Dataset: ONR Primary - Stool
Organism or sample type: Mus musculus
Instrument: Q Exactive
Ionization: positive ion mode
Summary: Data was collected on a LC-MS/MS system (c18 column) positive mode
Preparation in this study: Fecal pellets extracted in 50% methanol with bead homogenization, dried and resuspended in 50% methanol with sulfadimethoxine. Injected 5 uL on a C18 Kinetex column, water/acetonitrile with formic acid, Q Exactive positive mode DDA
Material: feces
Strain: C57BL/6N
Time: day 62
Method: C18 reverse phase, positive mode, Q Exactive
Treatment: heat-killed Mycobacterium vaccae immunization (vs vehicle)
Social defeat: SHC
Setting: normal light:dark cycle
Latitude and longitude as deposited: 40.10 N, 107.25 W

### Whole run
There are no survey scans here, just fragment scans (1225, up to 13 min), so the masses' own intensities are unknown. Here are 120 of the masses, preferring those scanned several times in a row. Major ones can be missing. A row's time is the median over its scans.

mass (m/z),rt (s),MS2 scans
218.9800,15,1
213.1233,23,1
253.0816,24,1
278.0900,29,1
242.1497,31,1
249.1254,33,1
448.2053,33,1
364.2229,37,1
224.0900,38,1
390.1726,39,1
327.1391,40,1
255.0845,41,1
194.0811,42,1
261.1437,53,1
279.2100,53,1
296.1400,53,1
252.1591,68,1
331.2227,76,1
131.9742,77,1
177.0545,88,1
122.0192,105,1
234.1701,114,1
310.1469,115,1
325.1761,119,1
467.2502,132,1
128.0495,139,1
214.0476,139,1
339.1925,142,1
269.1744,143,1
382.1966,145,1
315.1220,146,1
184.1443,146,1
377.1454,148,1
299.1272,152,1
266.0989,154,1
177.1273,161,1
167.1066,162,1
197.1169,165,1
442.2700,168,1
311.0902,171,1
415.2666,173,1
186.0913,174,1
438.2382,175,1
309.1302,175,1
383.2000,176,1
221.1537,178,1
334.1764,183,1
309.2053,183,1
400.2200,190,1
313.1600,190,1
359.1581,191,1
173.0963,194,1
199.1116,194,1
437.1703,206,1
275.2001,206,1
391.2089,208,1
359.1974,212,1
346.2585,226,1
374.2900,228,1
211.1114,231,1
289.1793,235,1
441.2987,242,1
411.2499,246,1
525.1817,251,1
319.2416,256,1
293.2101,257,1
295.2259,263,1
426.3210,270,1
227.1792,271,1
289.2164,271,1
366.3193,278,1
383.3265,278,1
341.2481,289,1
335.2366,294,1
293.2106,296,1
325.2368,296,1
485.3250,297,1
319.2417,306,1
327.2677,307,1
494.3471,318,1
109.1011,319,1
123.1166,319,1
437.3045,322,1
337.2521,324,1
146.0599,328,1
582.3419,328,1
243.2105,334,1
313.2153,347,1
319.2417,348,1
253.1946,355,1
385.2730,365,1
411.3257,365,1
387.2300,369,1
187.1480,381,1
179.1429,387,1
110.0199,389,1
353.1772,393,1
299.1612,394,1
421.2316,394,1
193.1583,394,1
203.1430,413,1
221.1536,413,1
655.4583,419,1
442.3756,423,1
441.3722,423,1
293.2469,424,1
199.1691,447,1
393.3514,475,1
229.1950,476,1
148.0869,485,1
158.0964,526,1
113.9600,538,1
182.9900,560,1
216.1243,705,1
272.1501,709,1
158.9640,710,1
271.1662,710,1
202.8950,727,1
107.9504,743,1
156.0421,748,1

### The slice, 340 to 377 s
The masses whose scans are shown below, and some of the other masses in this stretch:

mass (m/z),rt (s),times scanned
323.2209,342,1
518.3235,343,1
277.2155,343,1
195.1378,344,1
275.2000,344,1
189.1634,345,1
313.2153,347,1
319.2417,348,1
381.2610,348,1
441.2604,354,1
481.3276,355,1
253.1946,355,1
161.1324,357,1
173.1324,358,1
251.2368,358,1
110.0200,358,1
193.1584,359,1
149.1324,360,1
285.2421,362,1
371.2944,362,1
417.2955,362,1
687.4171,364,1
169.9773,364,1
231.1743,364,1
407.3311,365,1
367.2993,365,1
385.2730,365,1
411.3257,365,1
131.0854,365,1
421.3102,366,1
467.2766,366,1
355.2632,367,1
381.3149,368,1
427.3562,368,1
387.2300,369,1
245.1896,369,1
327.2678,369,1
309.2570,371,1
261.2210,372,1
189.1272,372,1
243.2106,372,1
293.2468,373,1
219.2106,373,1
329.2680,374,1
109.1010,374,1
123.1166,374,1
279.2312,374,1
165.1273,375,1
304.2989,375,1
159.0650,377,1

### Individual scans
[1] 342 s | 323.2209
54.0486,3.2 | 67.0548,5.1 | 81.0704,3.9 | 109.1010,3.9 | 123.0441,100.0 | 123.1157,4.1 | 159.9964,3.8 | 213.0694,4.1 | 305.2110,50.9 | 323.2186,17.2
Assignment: Likely formula C19H30O4 ([M+H]+, ion C19H31O4+).
Assigned peaks: 67.0548: C5H7+; 123.0441: C7H7O2+; 305.2110: C19H29O3+ (H2O lost); 323.2186: C19H31O4+ precursor
Possible structures for C19H30O4 [M+H]+ (probability): 17% O=C(O)CCCCCCCCCCCCc1cc(O)cc(O)c1 (in silico); 83% not listed

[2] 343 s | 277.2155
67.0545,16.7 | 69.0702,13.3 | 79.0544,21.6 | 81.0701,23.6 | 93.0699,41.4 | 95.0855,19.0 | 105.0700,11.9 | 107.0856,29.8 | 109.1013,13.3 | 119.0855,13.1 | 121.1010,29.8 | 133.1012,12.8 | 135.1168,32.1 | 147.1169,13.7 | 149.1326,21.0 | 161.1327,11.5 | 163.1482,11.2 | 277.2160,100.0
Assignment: Composition C18H29O2+; not identified further.
Assigned peaks: 67.0545: C5H7+; 69.0702: C5H9+; 79.0544: C6H7+; 81.0701: C6H9+; 93.0699: C7H9+; 95.0855: C7H11+; 105.0700: C8H9+; 107.0856: C8H11+; 109.1013: C8H13+; 119.0855: C9H11+; 121.1010: C9H13+; 133.1012: C10H13+; 135.1168: C10H15+; 147.1169: C11H15+; 149.1326: C11H17+; 161.1327: C12H17+; 163.1482: C12H19+; 277.2160: C18H29O2+ precursor

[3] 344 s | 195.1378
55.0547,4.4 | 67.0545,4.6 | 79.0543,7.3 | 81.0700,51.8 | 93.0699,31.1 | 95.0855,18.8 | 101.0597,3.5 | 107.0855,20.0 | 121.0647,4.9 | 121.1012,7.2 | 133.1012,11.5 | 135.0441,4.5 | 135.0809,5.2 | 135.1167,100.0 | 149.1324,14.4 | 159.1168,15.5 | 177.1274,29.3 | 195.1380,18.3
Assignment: Composition C12H19O2+; not identified further. Likely class: Lactones.
Assigned peaks: 55.0547: C4H7+; 67.0545: C5H7+; 79.0543: C6H7+; 81.0700: C6H9+; 93.0699: C7H9+; 95.0855: C7H11+; 107.0855: C8H11+ (C4H8O2 lost); 121.0647: C8H9O+ (C4H10O lost); 121.1012: C9H13+ (C3H6O2 lost); 133.1012: C10H13+ (C2H6O2 lost); 135.0809: C9H11O+ (C3H8O lost); 135.1167: C10H15+ (C2H4O2 lost); 149.1324: C11H17+ (CH2O2 lost); 159.1168: C12H15+ (2 H2O lost); 177.1274: C12H17O+ (H2O lost); 195.1380: C12H19O2+ precursor

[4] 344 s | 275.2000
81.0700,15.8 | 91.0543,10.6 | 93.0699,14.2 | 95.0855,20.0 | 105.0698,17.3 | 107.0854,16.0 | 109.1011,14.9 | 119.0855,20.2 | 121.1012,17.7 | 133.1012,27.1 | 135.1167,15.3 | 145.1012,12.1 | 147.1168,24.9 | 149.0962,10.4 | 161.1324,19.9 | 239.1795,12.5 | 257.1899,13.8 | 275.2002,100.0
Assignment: Composition C18H27O2+; not identified further. Likely class: Fatty Acyls.
Assigned peaks: 81.0700: C6H9+; 91.0543: C7H7+; 93.0699: C7H9+; 95.0855: C7H11+; 105.0698: C8H9+; 107.0854: C8H11+; 109.1011: C8H13+; 119.0855: C9H11+; 121.1012: C9H13+; 133.1012: C10H13+; 135.1167: C10H15+; 145.1012: C11H13+; 147.1168: C11H15+; 149.0962: C10H13O+; 161.1324: C12H17+; 239.1795: C18H23+ (2 H2O lost); 257.1899: C18H25O+ (H2O lost); 275.2002: C18H27O2+ precursor

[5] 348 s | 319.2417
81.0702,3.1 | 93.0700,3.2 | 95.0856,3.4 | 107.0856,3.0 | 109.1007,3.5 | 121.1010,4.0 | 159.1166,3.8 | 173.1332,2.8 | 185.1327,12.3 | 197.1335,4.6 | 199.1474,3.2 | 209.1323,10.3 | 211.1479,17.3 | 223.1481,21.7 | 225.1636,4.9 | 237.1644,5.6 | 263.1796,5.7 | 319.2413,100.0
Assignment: Tentative composition C24H31+.
Assigned peaks: 81.0702: C6H9+; 93.0700: C7H9+; 95.0856: C7H11+; 107.0856: C8H11+; 109.1007: C8H13+; 121.1010: C9H13+; 159.1166: C12H15+; 173.1332: C13H17+; 185.1327: C14H17+; 197.1335: C15H17+; 199.1474: C15H19+; 209.1323: C16H17+; 211.1479: C16H19+; 223.1481: C17H19+ (C7H12 lost); 225.1636: C17H21+ (C7H10 lost); 237.1644: C18H21+ (C6H10 lost); 263.1796: C20H23+ (C4H8 lost); 319.2413: C24H31+ precursor

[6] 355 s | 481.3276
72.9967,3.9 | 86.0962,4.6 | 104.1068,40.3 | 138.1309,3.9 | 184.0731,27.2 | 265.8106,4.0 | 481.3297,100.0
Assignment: Low-mass fragments fit 104.1068 C5H14NO+, 86.0962 C5H12N+.

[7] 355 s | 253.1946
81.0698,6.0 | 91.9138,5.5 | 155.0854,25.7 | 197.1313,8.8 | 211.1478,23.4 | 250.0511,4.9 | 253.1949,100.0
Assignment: Composition C19H25+; not identified further.
Assigned peaks: 81.0698: C6H9+; 155.0854: C12H11+ (C7H14 lost); 211.1478: C16H19+ (C3H6 lost); 253.1949: C19H25+ precursor

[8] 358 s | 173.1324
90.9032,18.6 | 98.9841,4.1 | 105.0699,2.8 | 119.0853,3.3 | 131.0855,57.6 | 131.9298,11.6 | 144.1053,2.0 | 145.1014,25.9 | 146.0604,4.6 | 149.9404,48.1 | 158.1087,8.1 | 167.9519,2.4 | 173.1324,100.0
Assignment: Composition C13H17+; not identified further.
Assigned peaks: 105.0699: C8H9+ (C5H8 lost); 119.0853: C9H11+ (C4H6 lost); 131.0855: C10H11+ (C3H6 lost); 145.1014: C11H13+ (C2H4 lost); 158.1087: C12H14+•; 173.1324: C13H17+ precursor
Possible structures for C13H18O [M+H-H2O]+ (probability): 10% 4,6,7-trimethyl-1,2,3,4-tetrahydronaphthalen-1-ol, Cc1cc2c(cc1C)C(O)CCC2C; 4% 2,2,4,7-tetramethyl-1,3-dihydroinden-1-ol, Cc1ccc(C)c2c1CC(C)(C)C2O; 86% not listed

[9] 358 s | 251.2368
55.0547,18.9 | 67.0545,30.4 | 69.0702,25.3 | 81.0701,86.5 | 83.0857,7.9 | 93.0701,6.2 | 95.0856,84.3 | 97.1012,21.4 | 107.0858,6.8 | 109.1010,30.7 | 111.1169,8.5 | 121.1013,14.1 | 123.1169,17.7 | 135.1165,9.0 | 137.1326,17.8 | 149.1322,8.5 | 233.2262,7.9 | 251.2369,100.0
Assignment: Composition C17H31O+; not identified further.
Assigned peaks: 55.0547: C4H7+; 67.0545: C5H7+; 69.0702: C5H9+; 81.0701: C6H9+; 83.0857: C6H11+; 93.0701: C7H9+; 95.0856: C7H11+; 97.1012: C7H13+; 107.0858: C8H11+; 109.1010: C8H13+; 111.1169: C8H15+; 121.1013: C9H13+; 123.1169: C9H15+; 135.1165: C10H15+; 137.1326: C10H17+; 149.1322: C11H17+; 233.2262: C17H29+ (H2O lost); 251.2369: C17H31O+ precursor

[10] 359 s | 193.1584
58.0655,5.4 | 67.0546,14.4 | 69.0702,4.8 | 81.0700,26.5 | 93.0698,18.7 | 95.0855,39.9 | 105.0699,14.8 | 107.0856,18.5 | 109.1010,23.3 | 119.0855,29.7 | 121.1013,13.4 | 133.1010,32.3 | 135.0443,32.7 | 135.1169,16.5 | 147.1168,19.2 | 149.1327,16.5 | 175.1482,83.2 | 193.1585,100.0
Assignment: Composition C13H21O+; not identified further.
Assigned peaks: 67.0546: C5H7+; 69.0702: C5H9+; 81.0700: C6H9+; 93.0698: C7H9+; 95.0855: C7H11+ (C6H10O lost); 105.0699: C8H9+ (C5H12O lost); 107.0856: C8H11+ (C5H10O lost); 109.1010: C8H13+ (C5H8O lost); 119.0855: C9H11+ (C4H10O lost); 121.1013: C9H13+ (C4H8O lost); 133.1010: C10H13+ (C3H8O lost); 135.1169: C10H15+ (C3H6O lost); 147.1168: C11H15+ (C2H6O lost); 149.1327: C11H17+ (C2H4O lost); 175.1482: C13H19+ (H2O lost); 193.1585: C13H21O+ precursor

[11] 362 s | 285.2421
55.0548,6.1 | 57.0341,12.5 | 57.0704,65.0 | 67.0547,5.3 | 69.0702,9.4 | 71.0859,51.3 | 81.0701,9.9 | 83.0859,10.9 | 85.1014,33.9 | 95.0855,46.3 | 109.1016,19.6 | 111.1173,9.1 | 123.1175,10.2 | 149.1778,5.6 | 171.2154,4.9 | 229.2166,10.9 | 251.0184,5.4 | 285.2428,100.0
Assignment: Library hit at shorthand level: MG 14:0 | C17H34O4 | [M+H-H2O]+. Class: monoacylglycerol.
Assigned peaks: 55.0548: C4H7+; 57.0341: C3H5O+; 57.0704: C4H9+; 67.0547: C5H7+; 69.0702: C5H9+; 71.0859: C5H11+; 81.0701: C6H9+; 83.0859: C6H11+; 85.1014: C6H13+; 95.0855: C7H11+; 109.1016: C8H13+; 111.1173: C8H15+; 123.1175: C9H15+; 229.2166: C14H29O2+ (C3H4O lost); 285.2428: C17H33O3+ precursor

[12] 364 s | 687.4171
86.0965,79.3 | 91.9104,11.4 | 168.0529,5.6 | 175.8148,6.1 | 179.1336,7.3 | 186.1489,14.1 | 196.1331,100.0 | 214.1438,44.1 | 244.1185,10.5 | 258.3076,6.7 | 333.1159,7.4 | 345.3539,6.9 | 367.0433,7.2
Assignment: Likely formula C33H55N3O11 ([M+NH4]+, ion C33H59N4O11+). Likely class: Peptidomimetics.
Assigned peaks: 86.0965: C5H12N+; 186.1489: C10H20NO2+; 196.1331: C11H18NO2+; 214.1438: C11H20NO3+; 244.1185: C11H18NO5+
Possible structures for C33H55N3O11 [M+NH4]+ (probability): 20% CC(C)C1OC(=O)C(C(C)C)N(C)C(=O)C(C(C)C)OC(=O)C(C(C)C(=O)O)N(C)C(=O)C(C(C)C)OC(=O)C(C(C)C)N(C)C1=O (in silico); 3% CC(C)C1OC(=O)C(C(C)C)N(C)C(=O)C(C(C)C)OC(=O)C(C(C)C)N(C)C(=O)C(C(C)C(=O)O)OC(=O)C(C(C)C)N(C)C1=O (in silico); 77% not listed

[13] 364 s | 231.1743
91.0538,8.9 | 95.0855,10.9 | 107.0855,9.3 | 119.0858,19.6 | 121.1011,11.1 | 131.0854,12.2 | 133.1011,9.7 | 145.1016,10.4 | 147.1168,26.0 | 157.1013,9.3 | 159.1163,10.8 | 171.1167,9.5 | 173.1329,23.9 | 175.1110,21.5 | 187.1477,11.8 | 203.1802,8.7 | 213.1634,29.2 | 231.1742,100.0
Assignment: Composition C16H23O+; not identified further.
Assigned peaks: 91.0538: C7H7+; 95.0855: C7H11+; 107.0855: C8H11+; 119.0858: C9H11+; 121.1011: C9H13+; 131.0854: C10H11+; 133.1011: C10H13+ (C6H10O lost); 145.1016: C11H13+ (C5H10O lost); 147.1168: C11H15+ (C5H8O lost); 157.1013: C12H13+ (C4H10O lost); 159.1163: C12H15+ (C4H8O lost); 171.1167: C13H15+ (C3H8O lost); 173.1329: C13H17+ (C3H6O lost); 175.1110: C12H15O+ (C4H8 lost); 187.1477: C14H19+ (C2H4O lost); 203.1802: C15H23+ (CO lost); 213.1634: C16H21+ (H2O lost); 231.1742: C16H23O+ precursor

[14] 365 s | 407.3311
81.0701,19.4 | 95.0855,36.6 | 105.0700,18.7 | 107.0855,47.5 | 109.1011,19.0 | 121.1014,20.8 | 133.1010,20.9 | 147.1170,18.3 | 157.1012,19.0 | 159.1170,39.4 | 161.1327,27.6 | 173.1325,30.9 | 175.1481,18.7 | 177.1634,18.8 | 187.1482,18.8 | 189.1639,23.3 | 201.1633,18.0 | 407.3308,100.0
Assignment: Composition C29H43O+; not identified further.
Assigned peaks: 81.0701: C6H9+; 95.0855: C7H11+; 105.0700: C8H9+; 107.0855: C8H11+; 109.1011: C8H13+; 121.1014: C9H13+; 133.1010: C10H13+; 147.1170: C11H15+; 157.1012: C12H13+; 159.1170: C12H15+; 161.1327: C12H17+; 173.1325: C13H17+; 175.1481: C13H19+; 177.1634: C13H21+; 187.1482: C14H19+; 189.1639: C14H21+; 201.1633: C15H21+; 407.3308: C29H43O+ precursor

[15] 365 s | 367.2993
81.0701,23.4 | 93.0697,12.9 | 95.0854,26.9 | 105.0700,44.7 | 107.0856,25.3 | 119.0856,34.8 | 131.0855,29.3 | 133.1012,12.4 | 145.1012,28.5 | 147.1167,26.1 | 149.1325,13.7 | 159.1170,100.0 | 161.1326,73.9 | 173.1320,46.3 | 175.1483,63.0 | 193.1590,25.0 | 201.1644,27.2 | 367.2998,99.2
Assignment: Composition C26H39O+; not identified further.
Assigned peaks: 81.0701: C6H9+; 93.0697: C7H9+; 95.0854: C7H11+; 105.0700: C8H9+; 107.0856: C8H11+; 119.0856: C9H11+; 131.0855: C10H11+; 133.1012: C10H13+; 145.1012: C11H13+; 147.1167: C11H15+; 149.1325: C11H17+; 159.1170: C12H15+; 161.1326: C12H17+; 173.1320: C13H17+; 175.1483: C13H19+; 193.1590: C13H21O+; 201.1644: C15H21+; 367.2998: C26H39O+ precursor

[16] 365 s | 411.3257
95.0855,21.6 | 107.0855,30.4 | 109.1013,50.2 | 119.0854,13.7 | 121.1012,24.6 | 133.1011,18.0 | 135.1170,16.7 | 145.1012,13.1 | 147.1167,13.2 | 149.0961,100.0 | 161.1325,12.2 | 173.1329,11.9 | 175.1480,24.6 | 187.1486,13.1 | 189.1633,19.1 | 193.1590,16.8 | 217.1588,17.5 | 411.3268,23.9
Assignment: Composition C28H43O2+; not identified further.
Assigned peaks: 95.0855: C7H11+; 107.0855: C8H11+; 109.1013: C8H13+; 119.0854: C9H11+; 121.1012: C9H13+; 133.1011: C10H13+; 135.1170: C10H15+; 145.1012: C11H13+; 147.1167: C11H15+; 149.0961: C10H13O+; 161.1325: C12H17+; 173.1329: C13H17+; 175.1480: C13H19+; 187.1486: C14H19+; 189.1633: C14H21+; 193.1590: C13H21O+; 217.1588: C15H21O+; 411.3268: C28H43O2+ precursor

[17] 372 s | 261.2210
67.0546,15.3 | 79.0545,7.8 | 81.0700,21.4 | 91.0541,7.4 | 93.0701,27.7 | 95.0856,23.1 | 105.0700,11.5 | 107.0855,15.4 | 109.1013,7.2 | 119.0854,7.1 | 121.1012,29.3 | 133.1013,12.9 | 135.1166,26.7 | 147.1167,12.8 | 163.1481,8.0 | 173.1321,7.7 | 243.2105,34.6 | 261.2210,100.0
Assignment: Composition C18H29O+; not identified further.
Assigned peaks: 67.0546: C5H7+; 79.0545: C6H7+; 81.0700: C6H9+; 91.0541: C7H7+; 93.0701: C7H9+; 95.0856: C7H11+; 105.0700: C8H9+; 107.0855: C8H11+; 109.1013: C8H13+; 119.0854: C9H11+; 121.1012: C9H13+; 133.1013: C10H13+; 135.1166: C10H15+; 147.1167: C11H15+; 163.1481: C12H19+ (C6H10O lost); 173.1321: C13H17+ (C5H12O lost); 243.2105: C18H27+ (H2O lost); 261.2210: C18H29O+ precursor

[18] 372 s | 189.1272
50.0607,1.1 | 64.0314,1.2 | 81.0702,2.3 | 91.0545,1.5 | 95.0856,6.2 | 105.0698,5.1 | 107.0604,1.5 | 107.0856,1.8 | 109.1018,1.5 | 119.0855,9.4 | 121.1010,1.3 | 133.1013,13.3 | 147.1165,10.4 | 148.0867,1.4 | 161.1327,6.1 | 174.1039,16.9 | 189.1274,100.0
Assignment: Composition C13H17O+; not identified further.
Assigned peaks: 81.0702: C6H9+; 91.0545: C7H7+ (C6H10O lost); 95.0856: C7H11+ (C6H6O lost); 105.0698: C8H9+ (C5H8O lost); 107.0856: C8H11+ (C5H6O lost); 109.1018: C8H13+ (C5H4O lost); 119.0855: C9H11+ (C4H6O lost); 121.1010: C9H13+ (C4H4O lost); 133.1013: C10H13+ (C3H4O lost); 147.1165: C11H15+ (C2H2O lost); 161.1327: C12H17+ (CO lost); 174.1039: C12H14O+•; 189.1274: C13H17O+ precursor

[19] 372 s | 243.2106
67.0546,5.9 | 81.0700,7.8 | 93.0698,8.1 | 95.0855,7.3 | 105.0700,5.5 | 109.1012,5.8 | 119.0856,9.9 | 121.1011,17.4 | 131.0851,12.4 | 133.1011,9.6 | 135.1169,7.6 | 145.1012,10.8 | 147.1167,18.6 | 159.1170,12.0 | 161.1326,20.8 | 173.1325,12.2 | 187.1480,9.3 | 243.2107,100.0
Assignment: Composition C18H27+; not identified further.
Assigned peaks: 67.0546: C5H7+; 81.0700: C6H9+; 93.0698: C7H9+; 95.0855: C7H11+; 105.0700: C8H9+; 109.1012: C8H13+; 119.0856: C9H11+; 121.1011: C9H13+; 131.0851: C10H11+; 133.1011: C10H13+; 135.1169: C10H15+; 145.1012: C11H13+ (C7H14 lost); 147.1167: C11H15+ (C7H12 lost); 159.1170: C12H15+ (C6H12 lost); 161.1326: C12H17+ (C6H10 lost); 173.1325: C13H17+ (C5H10 lost); 187.1480: C14H19+ (C4H8 lost); 243.2107: C18H27+ precursor

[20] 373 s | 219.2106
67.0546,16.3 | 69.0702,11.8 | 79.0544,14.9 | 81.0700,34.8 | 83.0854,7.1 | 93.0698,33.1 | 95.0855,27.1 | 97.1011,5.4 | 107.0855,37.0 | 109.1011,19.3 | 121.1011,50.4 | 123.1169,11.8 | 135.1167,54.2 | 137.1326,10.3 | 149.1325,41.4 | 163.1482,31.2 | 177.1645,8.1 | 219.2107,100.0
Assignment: Composition C16H27+; not identified further.
Assigned peaks: 67.0546: C5H7+; 69.0702: C5H9+; 79.0544: C6H7+; 81.0700: C6H9+; 83.0854: C6H11+; 93.0698: C7H9+; 95.0855: C7H11+; 97.1011: C7H13+; 107.0855: C8H11+; 109.1011: C8H13+; 121.1011: C9H13+ (C7H14 lost); 123.1169: C9H15+ (C7H12 lost); 135.1167: C10H15+ (C6H12 lost); 137.1326: C10H17+ (C6H10 lost); 149.1325: C11H17+ (C5H10 lost); 163.1482: C12H19+ (C4H8 lost); 177.1645: C13H21+ (C3H6 lost); 219.2107: C16H27+ precursor

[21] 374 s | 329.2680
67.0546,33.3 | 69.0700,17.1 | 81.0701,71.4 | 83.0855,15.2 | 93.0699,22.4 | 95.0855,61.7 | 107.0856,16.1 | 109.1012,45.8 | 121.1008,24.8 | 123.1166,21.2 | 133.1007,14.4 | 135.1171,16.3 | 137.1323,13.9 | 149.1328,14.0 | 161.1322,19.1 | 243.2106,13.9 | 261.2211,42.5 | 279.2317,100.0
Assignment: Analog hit: 8-hydroxy-8-(3-octyloxiran-2-yl)octanoic acid | CCCCCCCCC1OC1C(O)CCCCCCC(=O)O | [M+H]+ | delta +14.0157 | +CH2. So [M+H]+ of C19H36O4. Reads as one more CH2 (methylated form or homolog). Treat the relationship as a lead only.
Assigned peaks: 81.0701: C6H9+; 83.0855: C6H11+; 93.0699: C7H9+; 95.0855: C7H11+; 107.0856: C8H11+; 109.1012: C8H13+; 121.1008: C9H13+; 123.1166: C9H15+; 133.1007: C10H13+; 135.1171: C10H15+; 137.1323: C10H17+; 149.1328: C11H17+; 161.1322: C12H17+; 243.2106: C18H27+; 261.2211: C18H29O+; 279.2317: C18H31O2+

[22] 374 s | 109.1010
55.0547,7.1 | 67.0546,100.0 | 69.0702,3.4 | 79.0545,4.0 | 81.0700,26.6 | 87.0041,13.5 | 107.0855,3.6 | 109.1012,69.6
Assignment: Composition C8H13+; not identified further.
Assigned peaks: 55.0547: C4H7+ (C4H6 lost); 67.0546: C5H7+ (C3H6 lost); 81.0700: C6H9+ (C2H4 lost); 109.1012: C8H13+ precursor

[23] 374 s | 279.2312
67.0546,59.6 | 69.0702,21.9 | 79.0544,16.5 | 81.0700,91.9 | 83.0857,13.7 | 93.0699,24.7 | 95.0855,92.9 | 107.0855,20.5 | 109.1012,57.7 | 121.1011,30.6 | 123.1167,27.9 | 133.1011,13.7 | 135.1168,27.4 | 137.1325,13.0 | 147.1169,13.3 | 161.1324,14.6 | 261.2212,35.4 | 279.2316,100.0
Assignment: Composition C18H31O2+; not identified further. Likely class: Fatty Acyls.
Assigned peaks: 67.0546: C5H7+; 69.0702: C5H9+; 79.0544: C6H7+; 81.0700: C6H9+; 83.0857: C6H11+; 93.0699: C7H9+; 95.0855: C7H11+; 107.0855: C8H11+; 109.1012: C8H13+; 121.1011: C9H13+; 123.1167: C9H15+; 133.1011: C10H13+; 135.1168: C10H15+; 137.1325: C10H17+; 147.1169: C11H15+; 161.1324: C12H17+; 261.2212: C18H29O+ (H2O lost); 279.2316: C18H31O2+ precursor

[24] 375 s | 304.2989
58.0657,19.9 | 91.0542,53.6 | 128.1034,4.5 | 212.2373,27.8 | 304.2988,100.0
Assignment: [M]+ of C21H38N: Benzododecinium, CCCCCCCCCCCC[N+](C)(C)Cc1ccccc1, or an isomer much like it. Likely class: Benzene and substituted derivatives.
Assigned peaks: 58.0657: C3H8N+; 91.0542: C7H7+; 212.2373: C14H30N+ (C7H8 lost); 304.2988: C21H38N+ precursor

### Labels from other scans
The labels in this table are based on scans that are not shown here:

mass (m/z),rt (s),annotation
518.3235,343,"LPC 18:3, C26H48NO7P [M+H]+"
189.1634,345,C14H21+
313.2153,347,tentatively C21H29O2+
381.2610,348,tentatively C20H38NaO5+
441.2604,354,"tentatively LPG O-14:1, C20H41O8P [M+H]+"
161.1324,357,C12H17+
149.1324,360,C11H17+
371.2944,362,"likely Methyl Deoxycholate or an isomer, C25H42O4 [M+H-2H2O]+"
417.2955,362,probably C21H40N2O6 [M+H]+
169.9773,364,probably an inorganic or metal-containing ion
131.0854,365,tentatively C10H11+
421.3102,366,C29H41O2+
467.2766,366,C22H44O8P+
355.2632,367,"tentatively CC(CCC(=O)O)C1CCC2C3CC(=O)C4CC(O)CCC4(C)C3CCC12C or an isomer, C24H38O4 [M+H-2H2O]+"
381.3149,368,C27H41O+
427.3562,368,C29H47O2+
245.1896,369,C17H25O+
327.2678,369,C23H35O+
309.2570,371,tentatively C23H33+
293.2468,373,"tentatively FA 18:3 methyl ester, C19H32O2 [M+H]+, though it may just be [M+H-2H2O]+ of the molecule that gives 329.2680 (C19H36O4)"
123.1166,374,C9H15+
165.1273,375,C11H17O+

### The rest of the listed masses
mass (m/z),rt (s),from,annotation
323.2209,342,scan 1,probably C19H30O4 [M+H]+
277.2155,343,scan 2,C18H29O2+
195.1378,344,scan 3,C12H19O2+
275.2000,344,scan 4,C18H27O2+
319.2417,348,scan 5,tentatively C24H31+
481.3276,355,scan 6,unlabelled
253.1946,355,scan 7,C19H25+
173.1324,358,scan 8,C13H17+
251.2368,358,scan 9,C17H31O+
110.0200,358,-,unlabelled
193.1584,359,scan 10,C13H21O+
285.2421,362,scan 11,"putatively MG 14:0, C17H34O4 [M+H-H2O]+"
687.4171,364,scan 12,probably C33H55N3O11 [M+NH4]+
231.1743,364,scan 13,C16H23O+
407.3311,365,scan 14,C29H43O+
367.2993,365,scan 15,C26H39O+
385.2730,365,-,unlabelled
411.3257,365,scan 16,C28H43O2+
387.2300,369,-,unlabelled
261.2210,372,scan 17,C18H29O+
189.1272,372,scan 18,C13H17O+
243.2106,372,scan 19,C18H27+
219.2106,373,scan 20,C16H27+
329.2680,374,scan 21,probably C19H36O4 [M+H]+
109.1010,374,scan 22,C8H13+
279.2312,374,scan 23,C18H31O2+
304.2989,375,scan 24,"Benzododecinium or an isomer, C21H38N [M]+, usually a lab contaminant"
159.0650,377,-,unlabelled